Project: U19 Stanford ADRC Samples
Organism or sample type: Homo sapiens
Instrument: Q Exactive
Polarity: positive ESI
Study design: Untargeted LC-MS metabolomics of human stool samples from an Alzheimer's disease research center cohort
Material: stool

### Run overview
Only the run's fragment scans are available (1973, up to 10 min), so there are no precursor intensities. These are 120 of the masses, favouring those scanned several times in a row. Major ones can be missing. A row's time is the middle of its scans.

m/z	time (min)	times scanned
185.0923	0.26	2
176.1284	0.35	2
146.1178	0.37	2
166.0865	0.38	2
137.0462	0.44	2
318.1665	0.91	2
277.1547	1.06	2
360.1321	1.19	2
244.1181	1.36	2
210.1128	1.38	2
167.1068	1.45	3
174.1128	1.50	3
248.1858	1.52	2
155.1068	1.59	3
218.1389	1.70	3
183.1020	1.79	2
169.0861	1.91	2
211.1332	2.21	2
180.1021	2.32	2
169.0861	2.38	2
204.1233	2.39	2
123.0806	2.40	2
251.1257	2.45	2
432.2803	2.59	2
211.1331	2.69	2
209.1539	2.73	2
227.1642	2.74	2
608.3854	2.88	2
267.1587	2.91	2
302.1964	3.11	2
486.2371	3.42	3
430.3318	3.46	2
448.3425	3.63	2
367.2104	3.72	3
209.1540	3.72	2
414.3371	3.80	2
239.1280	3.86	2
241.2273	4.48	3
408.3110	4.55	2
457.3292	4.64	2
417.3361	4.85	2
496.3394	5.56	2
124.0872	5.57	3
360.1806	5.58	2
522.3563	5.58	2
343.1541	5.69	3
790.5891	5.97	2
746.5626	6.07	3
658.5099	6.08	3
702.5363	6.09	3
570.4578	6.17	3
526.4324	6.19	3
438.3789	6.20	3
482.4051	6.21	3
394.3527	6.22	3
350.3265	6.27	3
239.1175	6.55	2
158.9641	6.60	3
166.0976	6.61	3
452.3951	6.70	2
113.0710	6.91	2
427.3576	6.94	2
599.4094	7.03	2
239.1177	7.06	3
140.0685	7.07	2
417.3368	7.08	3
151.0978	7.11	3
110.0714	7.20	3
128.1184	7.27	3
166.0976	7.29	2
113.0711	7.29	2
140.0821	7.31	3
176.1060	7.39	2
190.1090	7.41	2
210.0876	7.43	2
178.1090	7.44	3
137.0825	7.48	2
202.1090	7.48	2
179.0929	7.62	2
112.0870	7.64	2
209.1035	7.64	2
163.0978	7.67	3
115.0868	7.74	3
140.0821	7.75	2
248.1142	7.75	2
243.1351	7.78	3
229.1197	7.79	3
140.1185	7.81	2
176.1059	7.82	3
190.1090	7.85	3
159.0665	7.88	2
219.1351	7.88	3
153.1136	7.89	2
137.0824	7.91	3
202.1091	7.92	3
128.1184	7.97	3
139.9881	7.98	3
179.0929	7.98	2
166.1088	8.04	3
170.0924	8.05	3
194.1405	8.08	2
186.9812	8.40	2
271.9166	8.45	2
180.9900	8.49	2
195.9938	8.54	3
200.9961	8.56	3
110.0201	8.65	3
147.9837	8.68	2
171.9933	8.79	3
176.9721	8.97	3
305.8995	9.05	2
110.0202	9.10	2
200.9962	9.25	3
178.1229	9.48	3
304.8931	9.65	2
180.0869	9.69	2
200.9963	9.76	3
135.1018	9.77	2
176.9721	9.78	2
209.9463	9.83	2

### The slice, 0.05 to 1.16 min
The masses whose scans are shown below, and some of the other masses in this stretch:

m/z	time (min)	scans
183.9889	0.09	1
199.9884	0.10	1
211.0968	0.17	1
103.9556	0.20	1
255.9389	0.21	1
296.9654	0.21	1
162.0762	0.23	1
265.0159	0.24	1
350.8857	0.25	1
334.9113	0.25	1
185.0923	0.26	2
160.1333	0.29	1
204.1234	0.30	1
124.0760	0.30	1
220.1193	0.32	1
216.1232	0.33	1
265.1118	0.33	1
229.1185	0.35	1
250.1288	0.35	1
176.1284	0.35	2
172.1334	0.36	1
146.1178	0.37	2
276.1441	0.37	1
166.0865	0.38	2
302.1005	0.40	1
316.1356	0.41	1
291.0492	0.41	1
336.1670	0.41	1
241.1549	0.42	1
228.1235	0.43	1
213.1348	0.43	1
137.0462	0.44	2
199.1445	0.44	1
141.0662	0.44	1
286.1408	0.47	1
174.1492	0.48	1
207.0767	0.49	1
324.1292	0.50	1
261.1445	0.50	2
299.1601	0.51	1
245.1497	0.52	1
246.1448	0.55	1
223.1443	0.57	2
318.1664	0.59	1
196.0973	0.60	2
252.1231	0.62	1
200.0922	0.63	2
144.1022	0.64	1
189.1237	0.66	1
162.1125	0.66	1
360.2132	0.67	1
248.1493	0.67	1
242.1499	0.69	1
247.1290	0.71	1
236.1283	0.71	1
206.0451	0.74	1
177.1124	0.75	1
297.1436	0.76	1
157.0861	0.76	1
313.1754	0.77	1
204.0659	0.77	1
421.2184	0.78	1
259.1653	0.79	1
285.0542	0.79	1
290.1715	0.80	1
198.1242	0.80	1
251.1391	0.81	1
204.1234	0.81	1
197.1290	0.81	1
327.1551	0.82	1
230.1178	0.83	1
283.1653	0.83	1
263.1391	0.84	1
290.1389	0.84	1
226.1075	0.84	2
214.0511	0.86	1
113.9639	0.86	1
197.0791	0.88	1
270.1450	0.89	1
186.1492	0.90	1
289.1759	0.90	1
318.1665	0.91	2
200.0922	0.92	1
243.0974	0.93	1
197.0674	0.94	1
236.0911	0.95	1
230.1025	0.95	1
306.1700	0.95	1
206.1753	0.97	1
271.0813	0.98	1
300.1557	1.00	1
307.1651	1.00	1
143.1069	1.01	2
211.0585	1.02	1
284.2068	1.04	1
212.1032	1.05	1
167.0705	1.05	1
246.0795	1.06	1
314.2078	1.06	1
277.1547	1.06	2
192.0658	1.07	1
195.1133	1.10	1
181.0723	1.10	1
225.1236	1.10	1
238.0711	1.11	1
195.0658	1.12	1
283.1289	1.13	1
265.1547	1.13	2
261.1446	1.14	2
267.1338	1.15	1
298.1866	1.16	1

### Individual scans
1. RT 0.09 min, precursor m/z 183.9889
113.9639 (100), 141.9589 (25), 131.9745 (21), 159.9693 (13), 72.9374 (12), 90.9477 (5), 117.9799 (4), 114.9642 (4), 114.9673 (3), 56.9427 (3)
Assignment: Reads as inorganic or metal-containing ion.

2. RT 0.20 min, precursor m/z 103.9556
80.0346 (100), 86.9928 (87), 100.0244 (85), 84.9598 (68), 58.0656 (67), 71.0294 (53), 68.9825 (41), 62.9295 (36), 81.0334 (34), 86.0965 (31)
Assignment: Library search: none. Formula: undetermined.

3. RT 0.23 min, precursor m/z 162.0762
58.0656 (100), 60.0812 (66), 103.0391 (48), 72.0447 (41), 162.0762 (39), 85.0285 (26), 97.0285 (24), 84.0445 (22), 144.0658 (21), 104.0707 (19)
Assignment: The ion is C6H12NO4+.
Peaks: 58.0656: C3H8N+; 60.0812: C3H10N+; 72.0447: C3H6NO+; 84.0445: C4H6NO+; 85.0285: C4H5O2+; 97.0285: C5H5O2+; 103.0391: C4H7O3+; 104.0707: C4H10NO2+; 144.0658: C6H10NO3+; 162.0762: C6H12NO4+ (precursor)
Structure candidates for C6H13NO5 [M+H-H2O]+, most likely first: 2-amino-6-(hydroxymethyl)oxane-3,4,5-triol, NC1OC(CO)C(O)C(O)C1O, p=8%; 3-amino-3-deoxy-glucopyranose, NC1C(O)C(O)OC(CO)C1O, p=5%; something else, p=87%

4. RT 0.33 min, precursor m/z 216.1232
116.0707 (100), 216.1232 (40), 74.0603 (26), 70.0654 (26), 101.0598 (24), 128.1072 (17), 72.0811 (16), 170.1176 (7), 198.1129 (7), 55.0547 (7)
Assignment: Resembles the [M+H]+ spectrum of H-thr-pro-oh (CC(O)C(N)C(=O)N1CCCC1C(=O)O, m/z 217.1183); the precursor differs by +CH -N. So [M+H]+ of C10H17NO4. The formula is firmer than the structure.
Peaks: 55.0547: C4H7+; 70.0654: C4H8N+; 72.0811: C4H10N+; 74.0603: C3H8NO+; 101.0598: C5H9O2+; 116.0707: C5H10NO2+; 128.1072: C7H14NO+; 170.1176: C9H16NO2+; 198.1129: C10H16NO3+; 216.1232: C10H18NO4+ (precursor)

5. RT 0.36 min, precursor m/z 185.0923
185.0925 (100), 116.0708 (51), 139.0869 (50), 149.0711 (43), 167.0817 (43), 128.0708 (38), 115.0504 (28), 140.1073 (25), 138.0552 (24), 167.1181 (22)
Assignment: The ion is C8H13N2O3+. Class: Carboxylic acids and derivatives.
Peaks: 115.0504: C4H7N2O2+; 116.0708: C5H10NO2+; 128.0708: C6H10NO2+; 138.0552: C7H8NO2+; 139.0869: C7H11N2O+; 149.0711: C8H9N2O+; 167.0817: C8H11N2O2+; 185.0925: C8H13N2O3+ (precursor)

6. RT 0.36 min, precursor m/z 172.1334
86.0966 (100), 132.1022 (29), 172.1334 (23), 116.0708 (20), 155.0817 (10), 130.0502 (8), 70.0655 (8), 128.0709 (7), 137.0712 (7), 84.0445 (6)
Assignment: The ion is C9H18NO2+.
Peaks: 70.0655: C4H8N+; 84.0445: C4H6NO+; 86.0966: C5H12N+; 116.0708: C5H10NO2+; 128.0709: C6H10NO2+; 132.1022: C6H14NO2+; 172.1334: C9H18NO2+ (precursor)

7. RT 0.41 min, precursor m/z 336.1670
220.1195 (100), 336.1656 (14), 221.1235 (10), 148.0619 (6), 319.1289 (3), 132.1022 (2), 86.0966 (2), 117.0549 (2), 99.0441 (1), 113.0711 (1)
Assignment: C15H22N5O4+; most likely C15H21N5O4 as [M+H]+. No structure assigned.
Peaks: 148.0619: C6H6N5+; 220.1195: C10H14N5O+; 336.1656: C15H22N5O4+ (precursor)

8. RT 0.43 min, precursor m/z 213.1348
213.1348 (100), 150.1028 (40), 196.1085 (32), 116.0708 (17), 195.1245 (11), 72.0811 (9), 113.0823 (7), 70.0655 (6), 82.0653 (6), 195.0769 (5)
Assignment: C9H17N4O2+; most likely C9H16N4O2 as [M+H]+. No structure assigned.
Peaks: 70.0655: C4H8N+; 72.0811: C4H10N+; 82.0653: C5H8N+; 113.0823: C4H9N4+; 116.0708: C5H10NO2+; 150.1028: C8H12N3+; 195.1245: C9H15N4O+; 196.1085: C9H14N3O2+; 213.1348: C9H17N4O2+ (precursor)

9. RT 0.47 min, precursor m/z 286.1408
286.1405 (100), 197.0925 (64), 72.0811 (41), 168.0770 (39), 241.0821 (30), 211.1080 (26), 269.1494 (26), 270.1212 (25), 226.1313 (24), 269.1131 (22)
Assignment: Best ion formula, uncertain: C12H20N3O5+. A better scan would help confirm this.
Peaks: 72.0811: C4H10N+; 168.0770: C7H10N3O2+; 197.0925: C9H13N2O3+; 211.1080: C10H15N2O3+; 226.1313: C11H18N2O3+•; 241.0821: C10H13N2O5+; 269.1131: C12H17N2O5+; 270.1212: C12H18N2O5+•; 286.1405: C12H20N3O5+ (precursor)

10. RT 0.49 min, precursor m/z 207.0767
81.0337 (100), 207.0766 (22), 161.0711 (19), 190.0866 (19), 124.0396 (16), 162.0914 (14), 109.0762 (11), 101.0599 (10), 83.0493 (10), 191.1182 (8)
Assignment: Best ion formula, uncertain: C10H11N2O3+.
Peaks: 81.0337: C5H5O+; 83.0493: C5H7O+; 109.0762: C6H9N2+; 124.0396: C6H6NO2+; 161.0711: C9H9N2O+; 207.0766: C10H11N2O3+ (precursor)

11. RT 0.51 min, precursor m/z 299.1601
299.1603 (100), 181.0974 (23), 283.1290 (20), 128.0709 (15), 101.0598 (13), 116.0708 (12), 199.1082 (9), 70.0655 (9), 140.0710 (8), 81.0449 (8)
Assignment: Best ion formula, uncertain: C14H23N2O5+. This ion alone may not settle the call.
Peaks: 70.0655: C4H8N+; 81.0449: C4H5N2+; 101.0598: C5H9O2+; 116.0708: C5H10NO2+; 128.0709: C6H10NO2+; 140.0710: C7H10NO2+; 181.0974: C9H13N2O2+; 199.1082: C9H15N2O3+; 283.1290: C13H19N2O5+; 299.1603: C14H23N2O5+ (precursor)

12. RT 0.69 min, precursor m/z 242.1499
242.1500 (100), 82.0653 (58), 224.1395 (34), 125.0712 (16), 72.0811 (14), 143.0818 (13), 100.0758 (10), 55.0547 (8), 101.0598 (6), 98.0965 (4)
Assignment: The ion is C11H20N3O3+.
Peaks: 55.0547: C4H7+; 72.0811: C4H10N+; 82.0653: C5H8N+; 98.0965: C6H12N+; 100.0758: C5H10NO+; 101.0598: C5H9O2+; 125.0712: C6H9N2O+; 143.0818: C6H11N2O2+; 224.1395: C11H18N3O2+; 242.1500: C11H20N3O3+ (precursor)

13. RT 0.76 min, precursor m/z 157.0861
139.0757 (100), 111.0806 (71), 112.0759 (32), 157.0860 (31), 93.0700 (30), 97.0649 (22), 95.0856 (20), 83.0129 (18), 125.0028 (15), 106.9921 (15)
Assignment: C8H13O3+; most likely C8H12O3 as [M+H]+. No structure assigned.
Peaks: 83.0129: C4H3O2+; 93.0700: C7H9+; 95.0856: C7H11+; 97.0649: C6H9O+; 111.0806: C7H11O+; 139.0757: C8H11O2+; 157.0860: C8H13O3+ (precursor)
Structure candidates for C8H12O3 [M+H]+, most likely first: 5-(3-oxobutyl)oxolan-2-one, CC(=O)CCC1CCC(=O)O1, p=15%; 6-(2-oxopropyl)oxan-2-one, CC(=O)CC1CCCC(=O)O1, p=6%; something else, p=79%

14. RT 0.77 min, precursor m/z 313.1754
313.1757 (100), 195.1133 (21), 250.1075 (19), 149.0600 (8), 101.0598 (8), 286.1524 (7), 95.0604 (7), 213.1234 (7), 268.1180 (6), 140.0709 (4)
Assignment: Best ion formula, uncertain: C15H25N2O5+. A better scan would help confirm this.
Peaks: 95.0604: C5H7N2+; 101.0598: C5H9O2+; 140.0709: C7H10NO2+; 149.0600: C9H9O2+; 195.1133: C10H15N2O2+; 213.1234: C10H17N2O3+; 250.1075: C13H16NO4+; 268.1180: C13H18NO5+; 286.1524: C13H22N2O5+•; 313.1757: C15H25N2O5+ (precursor)

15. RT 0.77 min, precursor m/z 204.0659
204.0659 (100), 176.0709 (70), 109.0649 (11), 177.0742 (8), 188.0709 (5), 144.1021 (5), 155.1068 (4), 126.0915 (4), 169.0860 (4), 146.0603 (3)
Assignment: Best ion formula, uncertain: C11H10NO3+. This ion alone may not settle the call.
Peaks: 146.0603: C9H8NO+; 176.0709: C10H10NO2+; 204.0659: C11H10NO3+ (precursor)

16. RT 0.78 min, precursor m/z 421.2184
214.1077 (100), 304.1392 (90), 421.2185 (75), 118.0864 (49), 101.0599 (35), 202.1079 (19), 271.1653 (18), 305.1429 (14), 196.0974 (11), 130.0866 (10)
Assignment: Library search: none. Formula candidates: C18H33N2O9+ 0.70. Assuming C18H33N2O9+: fragments: 304.1392 C13H22NO7+, 271.1653 C13H23N2O4+, 214.1077 C10H16NO4+, 202.1079 C9H16NO4+, 196.0974 C10H14NO3+, 130.0866 C6H12NO2+, 118.0864 C5H12NO2+, 101.0599 C5H9O2+.

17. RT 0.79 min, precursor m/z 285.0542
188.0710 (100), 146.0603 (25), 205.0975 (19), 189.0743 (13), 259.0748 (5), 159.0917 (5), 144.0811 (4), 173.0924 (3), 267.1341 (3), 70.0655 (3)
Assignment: [M+H]+ of C11H12N2O5S, probably 3-(1H-indol-3-yl)-2-(sulfoamino)propanoic acid, O=C(O)C(Cc1c[nH]c2ccccc12)NS(=O)(=O)O.
Peaks: 146.0603: C9H8NO+; 159.0917: C10H11N2+ tryptophan immonium; 188.0710: C11H10NO2+ from *C(Cc1c[nH]c2ccccc12)C(=O)O; 205.0975: C11H13N2O2+ from *NC(Cc1c[nH]c2ccccc12)C(=O)O
Structure candidates for C11H12N2O5S [M+H]+, most likely first: 3-(1H-indol-3-yl)-2-(sulfoamino)propanoic acid, O=C(O)C(Cc1c[nH]c2ccccc12)NS(=O)(=O)O, p=70%; something else, p=30%

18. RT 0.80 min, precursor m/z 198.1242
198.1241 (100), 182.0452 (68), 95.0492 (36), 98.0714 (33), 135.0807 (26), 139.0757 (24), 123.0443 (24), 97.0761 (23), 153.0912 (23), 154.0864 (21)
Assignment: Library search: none. Formula: undetermined. Low-mass fragments fit 154.0864 C8H12NO2+, 123.0443 C7H7O2+, 98.0714 C4H8N3+, 97.0761 C5H9N2+, 95.0492 C6H7O+.

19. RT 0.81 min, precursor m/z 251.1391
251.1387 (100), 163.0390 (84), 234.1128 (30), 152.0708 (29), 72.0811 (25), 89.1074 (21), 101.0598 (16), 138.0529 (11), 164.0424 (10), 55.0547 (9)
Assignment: [M+H]+ of C13H18N2O3, probably Caffeoyl putrescin, NCCCCNC(=O)C=Cc1ccc(O)c(O)c1.
Peaks: 55.0547: C4H7+; 72.0811: C4H10N+ from *CCCCN; 89.1074: C4H13N2+ from *NCCCCN; 101.0598: C5H9O2+; 152.0708: C8H10NO2+; 163.0390: C9H7O3+ caffeoyl acylium; 234.1128: C13H16NO3+; 251.1387: C13H19N2O3+ (precursor)
Structure candidates for C13H18N2O3 [M+H]+, most likely first: Caffeoyl putrescin, NCCCCNC(=O)C=Cc1ccc(O)c(O)c1, p=75%; 4,4-diamino-1-(3,4-dihydroxyphenyl)hept-1-en-3-one, CCCC(N)(N)C(=O)C=Cc1ccc(O)c(O)c1, p=5%; something else, p=20%

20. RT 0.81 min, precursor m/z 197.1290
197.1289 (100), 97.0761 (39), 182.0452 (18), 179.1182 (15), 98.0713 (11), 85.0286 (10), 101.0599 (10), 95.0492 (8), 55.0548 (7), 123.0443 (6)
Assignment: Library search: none. Formula: undetermined. Losses from the precursor: H2O to 179.1182. Low-mass fragments fit 123.0443 C7H7O2+, 101.0599 C5H9O2+, 97.0761 C5H9N2+, 95.0492 C6H7O+, 85.0286 C4H5O2+, 55.0548 C4H7+.

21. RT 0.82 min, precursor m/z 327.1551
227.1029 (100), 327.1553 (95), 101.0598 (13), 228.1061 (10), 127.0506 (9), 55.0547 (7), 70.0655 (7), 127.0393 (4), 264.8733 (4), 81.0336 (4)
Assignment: Best ion formula, uncertain: C15H23N2O6+.
Peaks: 55.0547: C4H7+; 70.0655: C4H8N+; 101.0598: C5H9O2+; 127.0393: C6H7O3+; 127.0506: C5H7N2O2+; 227.1029: C10H15N2O4+; 327.1553: C15H23N2O6+ (precursor)

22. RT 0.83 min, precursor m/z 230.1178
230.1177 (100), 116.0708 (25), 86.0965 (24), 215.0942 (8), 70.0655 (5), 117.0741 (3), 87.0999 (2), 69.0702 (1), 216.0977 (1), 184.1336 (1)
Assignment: C14H16NO2+; most likely C14H15NO2 as [M+H]+. No structure assigned.
Peaks: 69.0702: C5H9+; 70.0655: C4H8N+; 116.0708: C5H10NO2+; 215.0942: C13H13NO2+•; 230.1177: C14H16NO2+ (precursor)
Structure candidates for C14H15NO2 [M+H]+, most likely first: 5-methoxy-2,3,4,10-tetrahydro-1H-acridin-9-one, COc1cccc2c(=O)c3c([nH]c12)CCCC3, p=11%; 6-methoxy-2,4-dimethyl-2,3-dihydrofuro[3,2-c]quinoline, COc1cccc2c3c(c(C)nc12)CC(C)O3, p=6%; something else, p=83%

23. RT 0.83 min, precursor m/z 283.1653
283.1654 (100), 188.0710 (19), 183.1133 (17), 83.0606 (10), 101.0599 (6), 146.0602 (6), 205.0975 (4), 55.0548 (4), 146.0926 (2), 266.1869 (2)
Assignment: C14H23N2O4+; most likely C14H22N2O4 as [M+H]+. No structure assigned. A better scan would help confirm this.
Peaks: 55.0548: C4H7+; 83.0606: C4H7N2+; 101.0599: C5H9O2+; 146.0602: C9H8NO+; 183.1133: C9H15N2O2+; 188.0710: C11H10NO2+; 205.0975: C11H13N2O2+; 283.1654: C14H23N2O4+ (precursor)

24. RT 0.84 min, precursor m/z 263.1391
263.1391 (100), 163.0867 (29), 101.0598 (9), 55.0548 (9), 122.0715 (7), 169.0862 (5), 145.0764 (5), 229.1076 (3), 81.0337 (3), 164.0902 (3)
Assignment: Best ion formula, uncertain: C14H19N2O3+. A better scan would help confirm this.
Peaks: 55.0548: C4H7+; 81.0337: C5H5O+; 101.0598: C5H9O2+; 145.0764: C9H9N2+; 163.0867: C9H11N2O+; 169.0862: C9H13O3+; 263.1391: C14H19N2O3+ (precursor)

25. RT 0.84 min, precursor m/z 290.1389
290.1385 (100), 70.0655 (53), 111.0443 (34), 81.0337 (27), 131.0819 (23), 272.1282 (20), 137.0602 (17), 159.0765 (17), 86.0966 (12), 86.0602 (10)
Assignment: Best ion formula, uncertain: C16H20NO4+. A better scan would help confirm this.
Peaks: 70.0655: C4H8N+; 81.0337: C5H5O+; 86.0602: C4H8NO+; 86.0966: C5H12N+; 111.0443: C6H7O2+; 137.0602: C8H9O2+; 272.1282: C16H18NO3+; 290.1385: C16H20NO4+ (precursor)

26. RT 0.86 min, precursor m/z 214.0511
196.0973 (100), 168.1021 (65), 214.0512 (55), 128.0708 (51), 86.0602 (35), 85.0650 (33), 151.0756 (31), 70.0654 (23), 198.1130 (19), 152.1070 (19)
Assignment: The ion is C7H13NNaO3S+. This ion alone may not settle the call.

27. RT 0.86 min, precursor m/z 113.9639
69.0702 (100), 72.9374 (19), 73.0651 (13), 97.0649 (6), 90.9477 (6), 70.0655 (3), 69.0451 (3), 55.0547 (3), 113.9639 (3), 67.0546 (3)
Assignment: Likely iron adduct ion: FeC2H4NO+. A better scan would help confirm this.

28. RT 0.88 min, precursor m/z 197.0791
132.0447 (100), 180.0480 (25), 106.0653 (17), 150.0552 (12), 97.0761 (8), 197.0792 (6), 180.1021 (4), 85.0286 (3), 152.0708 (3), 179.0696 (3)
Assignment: Best ion formula, uncertain: C8H14NaO4+. A better scan would help confirm this. Much of the strong signal is not assigned to this ion.

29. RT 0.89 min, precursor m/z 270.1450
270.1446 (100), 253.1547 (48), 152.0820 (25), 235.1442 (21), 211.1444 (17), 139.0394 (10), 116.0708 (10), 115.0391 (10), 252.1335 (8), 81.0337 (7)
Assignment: Best ion formula, uncertain: C12H20N3O4+.
Peaks: 81.0337: C5H5O+; 115.0391: C5H7O3+; 116.0708: C5H10NO2+; 139.0394: C7H7O3+; 152.0820: C7H10N3O+; 211.1444: C11H19N2O2+; 252.1335: C12H18N3O3+; 270.1446: C12H20N3O4+ (precursor)

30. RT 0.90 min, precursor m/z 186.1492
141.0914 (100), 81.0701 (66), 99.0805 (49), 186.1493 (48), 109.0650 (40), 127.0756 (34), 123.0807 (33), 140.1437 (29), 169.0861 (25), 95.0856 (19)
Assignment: C10H20NO2+; most likely C10H19NO2 as [M+H]+. No structure assigned.
Peaks: 81.0701: C6H9+; 95.0856: C7H11+; 99.0805: C6H11O+; 109.0650: C7H9O+; 123.0807: C8H11O+; 127.0756: C7H11O2+; 140.1437: C9H18N+; 141.0914: C8H13O2+; 186.1493: C10H20NO2+ (precursor)

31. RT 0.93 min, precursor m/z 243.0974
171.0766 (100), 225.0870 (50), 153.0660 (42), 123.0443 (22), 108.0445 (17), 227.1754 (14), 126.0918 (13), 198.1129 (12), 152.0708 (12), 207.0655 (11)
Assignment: The ion is C10H15N2O5+.
Peaks: 108.0445: C6H6NO+; 123.0443: C7H7O2+; 126.0918: C7H12NO+; 152.0708: C8H10NO2+; 153.0660: C7H9N2O2+; 171.0766: C7H11N2O3+; 225.0870: C10H13N2O4+

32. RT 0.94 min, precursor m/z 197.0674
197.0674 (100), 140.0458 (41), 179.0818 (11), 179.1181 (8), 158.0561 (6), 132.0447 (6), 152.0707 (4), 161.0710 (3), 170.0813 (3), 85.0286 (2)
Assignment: C7H9N4O3+; most likely C7H8N4O3 as [M+H]+. No structure assigned.
Peaks: 85.0286: C4H5O2+; 140.0458: C5H6N3O2+; 158.0561: C5H8N3O3+; 197.0674: C7H9N4O3+ (precursor)
Structure candidates for C7H8N4O3 [M+H]+, most likely first: 1,7-dimethyluric acid, Cn1c(=O)[nH]c2[nH]c(=O)n(C)c2c1=O, p=35%; 1,9-dimethyluric acid, Cn1c(=O)[nH]c2c([nH]c(=O)n2C)c1=O, p=4%; 1,3-dimethyluric acid, Cn1c(=O)c2[nH]c(=O)[nH]c2n(C)c1=O, p=4%; something else, p=57%

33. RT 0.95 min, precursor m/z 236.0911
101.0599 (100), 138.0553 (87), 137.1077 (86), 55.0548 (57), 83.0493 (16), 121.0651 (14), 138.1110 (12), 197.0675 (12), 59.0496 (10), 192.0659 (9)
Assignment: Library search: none. Formula: undetermined. Low-mass fragments fit 138.0553 C7H8NO2+, 121.0651 C8H9O+, 101.0599 C5H9O2+, 83.0493 C5H7O+, 59.0496 C3H7O+, 55.0548 C4H7+.

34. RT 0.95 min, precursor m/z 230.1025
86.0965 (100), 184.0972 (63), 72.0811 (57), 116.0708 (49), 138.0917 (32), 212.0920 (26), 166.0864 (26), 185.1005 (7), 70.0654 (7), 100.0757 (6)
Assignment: The ion is C10H16NO5+. Class: Carboxylic acids and derivatives.
Peaks: 70.0654: C4H8N+; 72.0811: C4H10N+; 86.0965: C5H12N+; 100.0757: C5H10NO+; 116.0708: C5H10NO2+; 138.0917: C8H12NO+; 166.0864: C9H12NO2+; 184.0972: C9H14NO3+; 212.0920: C10H14NO4+

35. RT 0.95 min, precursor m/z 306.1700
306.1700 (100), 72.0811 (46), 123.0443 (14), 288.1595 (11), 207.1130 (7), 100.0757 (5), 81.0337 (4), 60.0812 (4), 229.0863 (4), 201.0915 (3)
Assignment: Best ion formula, uncertain: C17H24NO4+.
Peaks: 60.0812: C3H10N+; 72.0811: C4H10N+; 81.0337: C5H5O+; 100.0757: C5H10NO+; 123.0443: C7H7O2+; 201.0915: C13H13O2+; 229.0863: C14H13O3+; 288.1595: C17H22NO3+; 306.1700: C17H24NO4+ (precursor)

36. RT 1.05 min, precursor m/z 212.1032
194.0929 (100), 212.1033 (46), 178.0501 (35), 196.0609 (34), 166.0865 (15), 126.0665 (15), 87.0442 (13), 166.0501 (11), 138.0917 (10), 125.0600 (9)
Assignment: C9H14N3O3+; most likely C9H13N3O3 as [M+H]+. No structure assigned. A better scan would help confirm this.
Peaks: 87.0442: C4H7O2+; 125.0600: C7H9O2+; 126.0665: C5H8N3O+; 138.0917: C8H12NO+; 166.0501: C8H8NO3+; 194.0929: C9H12N3O2+; 212.1033: C9H14N3O3+ (precursor)

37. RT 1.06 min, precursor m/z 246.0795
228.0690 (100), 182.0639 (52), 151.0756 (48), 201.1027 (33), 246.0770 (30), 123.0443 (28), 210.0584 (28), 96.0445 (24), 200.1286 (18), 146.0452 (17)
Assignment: C10H16NO4S+; most likely C10H15NO4S as [M+H]+. No structure assigned.
Peaks: 96.0445: C5H6NO+; 123.0443: C7H7O2+; 146.0452: C5H8NO4+; 151.0756: C9H11O2+; 182.0639: C9H12NOS+; 210.0584: C10H12NO2S+; 228.0690: C10H14NO3S+; 246.0770: C10H16NO4S+ (precursor)
Structure candidates for C10H15NO4S [M+H]+, most likely first: O=C(O)CCCCC1SCC2NC(=O)OC21, p=19%; O=C(O)C(CCS)NCc1ccc(CO)o1, p=6%; something else, p=75%

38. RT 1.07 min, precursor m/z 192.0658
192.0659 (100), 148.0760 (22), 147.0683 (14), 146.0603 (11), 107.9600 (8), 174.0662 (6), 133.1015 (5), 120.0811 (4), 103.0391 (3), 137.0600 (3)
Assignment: The ion is C10H10NO3+. May be an in-source fragment.
Peaks: 103.0391: C4H7O3+; 120.0811: C8H10N+; 137.0600: C8H9O2+; 146.0603: C9H8NO+; 147.0683: C9H9NO+•; 148.0760: C9H10NO+; 192.0659: C10H10NO3+ (precursor)

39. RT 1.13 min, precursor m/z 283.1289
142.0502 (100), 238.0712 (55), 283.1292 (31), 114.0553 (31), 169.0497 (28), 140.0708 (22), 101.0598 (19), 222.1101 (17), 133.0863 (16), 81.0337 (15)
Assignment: The ion is C13H19N2O5+.
Peaks: 81.0337: C5H5O+; 101.0598: C5H9O2+; 114.0553: C5H8NO2+; 133.0863: C6H13O3+; 140.0708: C7H10NO2+; 142.0502: C6H8NO3+; 169.0497: C8H9O4+; 238.0712: C11H12NO5+; 283.1292: C13H19N2O5+ (precursor)

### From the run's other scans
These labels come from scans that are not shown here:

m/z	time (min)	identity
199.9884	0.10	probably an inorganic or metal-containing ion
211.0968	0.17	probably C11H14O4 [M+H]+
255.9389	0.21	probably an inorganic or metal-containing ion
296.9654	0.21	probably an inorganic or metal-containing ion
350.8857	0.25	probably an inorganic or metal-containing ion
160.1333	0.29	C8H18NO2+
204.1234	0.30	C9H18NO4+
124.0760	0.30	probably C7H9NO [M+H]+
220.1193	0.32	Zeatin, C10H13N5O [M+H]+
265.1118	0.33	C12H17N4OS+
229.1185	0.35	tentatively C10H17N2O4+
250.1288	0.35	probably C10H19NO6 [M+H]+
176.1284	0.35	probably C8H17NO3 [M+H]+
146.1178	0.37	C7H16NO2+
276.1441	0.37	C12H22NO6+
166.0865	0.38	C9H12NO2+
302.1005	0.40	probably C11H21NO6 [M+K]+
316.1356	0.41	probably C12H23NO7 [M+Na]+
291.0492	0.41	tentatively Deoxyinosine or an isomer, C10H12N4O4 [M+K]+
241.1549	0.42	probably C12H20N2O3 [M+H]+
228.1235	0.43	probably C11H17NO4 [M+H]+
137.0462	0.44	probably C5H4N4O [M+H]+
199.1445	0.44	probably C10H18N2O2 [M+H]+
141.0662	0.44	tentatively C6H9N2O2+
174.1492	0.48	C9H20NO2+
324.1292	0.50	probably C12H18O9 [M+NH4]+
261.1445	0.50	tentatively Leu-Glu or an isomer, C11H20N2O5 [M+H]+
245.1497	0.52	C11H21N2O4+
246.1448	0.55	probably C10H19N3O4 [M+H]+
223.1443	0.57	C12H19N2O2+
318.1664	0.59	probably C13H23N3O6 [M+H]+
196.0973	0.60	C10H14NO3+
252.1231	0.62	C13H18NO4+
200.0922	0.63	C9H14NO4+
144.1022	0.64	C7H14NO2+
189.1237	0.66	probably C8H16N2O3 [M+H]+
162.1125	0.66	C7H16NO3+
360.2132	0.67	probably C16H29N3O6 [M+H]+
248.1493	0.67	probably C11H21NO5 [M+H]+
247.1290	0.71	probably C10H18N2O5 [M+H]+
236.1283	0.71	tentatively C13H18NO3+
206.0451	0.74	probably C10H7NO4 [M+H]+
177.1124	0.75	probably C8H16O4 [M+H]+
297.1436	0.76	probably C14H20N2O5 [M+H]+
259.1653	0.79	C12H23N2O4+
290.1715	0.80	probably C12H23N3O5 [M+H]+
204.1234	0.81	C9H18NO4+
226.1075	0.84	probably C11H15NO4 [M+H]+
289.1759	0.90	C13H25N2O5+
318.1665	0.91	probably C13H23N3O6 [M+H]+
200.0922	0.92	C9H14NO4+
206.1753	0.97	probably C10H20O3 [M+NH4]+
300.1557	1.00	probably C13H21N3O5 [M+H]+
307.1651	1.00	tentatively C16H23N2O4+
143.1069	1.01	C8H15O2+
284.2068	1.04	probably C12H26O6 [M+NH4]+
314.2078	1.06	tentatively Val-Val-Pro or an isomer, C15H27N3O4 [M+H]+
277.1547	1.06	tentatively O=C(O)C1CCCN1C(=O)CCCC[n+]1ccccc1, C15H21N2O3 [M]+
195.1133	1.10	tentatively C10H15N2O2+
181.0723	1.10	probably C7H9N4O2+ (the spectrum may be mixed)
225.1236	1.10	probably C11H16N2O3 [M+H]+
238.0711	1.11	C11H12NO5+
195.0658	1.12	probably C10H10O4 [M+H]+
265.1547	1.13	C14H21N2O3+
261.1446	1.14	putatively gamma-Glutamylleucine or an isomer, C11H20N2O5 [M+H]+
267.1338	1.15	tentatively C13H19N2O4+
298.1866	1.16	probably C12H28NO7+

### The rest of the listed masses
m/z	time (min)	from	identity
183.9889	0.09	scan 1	probably an inorganic or metal-containing ion
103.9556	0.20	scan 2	unlabelled
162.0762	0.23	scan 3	C6H12NO4+
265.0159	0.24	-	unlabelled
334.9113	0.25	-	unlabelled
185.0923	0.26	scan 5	C8H13N2O3+
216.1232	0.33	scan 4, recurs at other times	probably C10H17NO4 [M+H]+ (perhaps background, or a peak's tail)
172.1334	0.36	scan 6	C9H18NO2+
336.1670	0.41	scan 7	probably C15H21N5O4 [M+H]+
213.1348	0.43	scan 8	probably C9H16N4O2 [M+H]+
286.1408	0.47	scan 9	tentatively C12H20N3O5+
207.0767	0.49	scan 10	tentatively C10H11N2O3+
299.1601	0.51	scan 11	tentatively C14H23N2O5+
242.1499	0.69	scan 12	C11H20N3O3+
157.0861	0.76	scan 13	probably C8H12O3 [M+H]+
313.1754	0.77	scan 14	tentatively C15H25N2O5+
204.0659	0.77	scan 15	tentatively C11H10NO3+
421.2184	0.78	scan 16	unlabelled
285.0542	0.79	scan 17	likely 3-(1H-indol-3-yl)-2-(sulfoamino)propanoic acid, C11H12N2O5S [M+H]+
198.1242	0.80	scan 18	unlabelled
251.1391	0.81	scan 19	likely Caffeoyl putrescin, C13H18N2O3 [M+H]+
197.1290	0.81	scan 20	unlabelled
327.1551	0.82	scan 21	tentatively C15H23N2O6+
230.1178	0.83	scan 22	probably C14H15NO2 [M+H]+
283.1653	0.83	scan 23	probably C14H22N2O4 [M+H]+
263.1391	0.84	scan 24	tentatively C14H19N2O3+
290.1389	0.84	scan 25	tentatively C16H20NO4+
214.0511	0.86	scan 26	probably C7H13NNaO3S+
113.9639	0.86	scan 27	probably an iron adduct ion
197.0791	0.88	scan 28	tentatively C8H14NaO4+ (the spectrum may be mixed)
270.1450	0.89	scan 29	tentatively C12H20N3O4+
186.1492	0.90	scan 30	probably C10H19NO2 [M+H]+
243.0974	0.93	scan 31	C10H15N2O5+
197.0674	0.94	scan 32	probably C7H8N4O3 [M+H]+
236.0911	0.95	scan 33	unlabelled
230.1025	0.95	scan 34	C10H16NO5+
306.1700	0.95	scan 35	tentatively C17H24NO4+
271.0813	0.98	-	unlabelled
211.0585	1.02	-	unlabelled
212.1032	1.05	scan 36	probably C9H13N3O3 [M+H]+
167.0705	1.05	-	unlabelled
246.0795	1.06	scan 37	probably C10H15NO4S [M+H]+
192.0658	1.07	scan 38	C10H10NO3+
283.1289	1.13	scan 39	C13H19N2O5+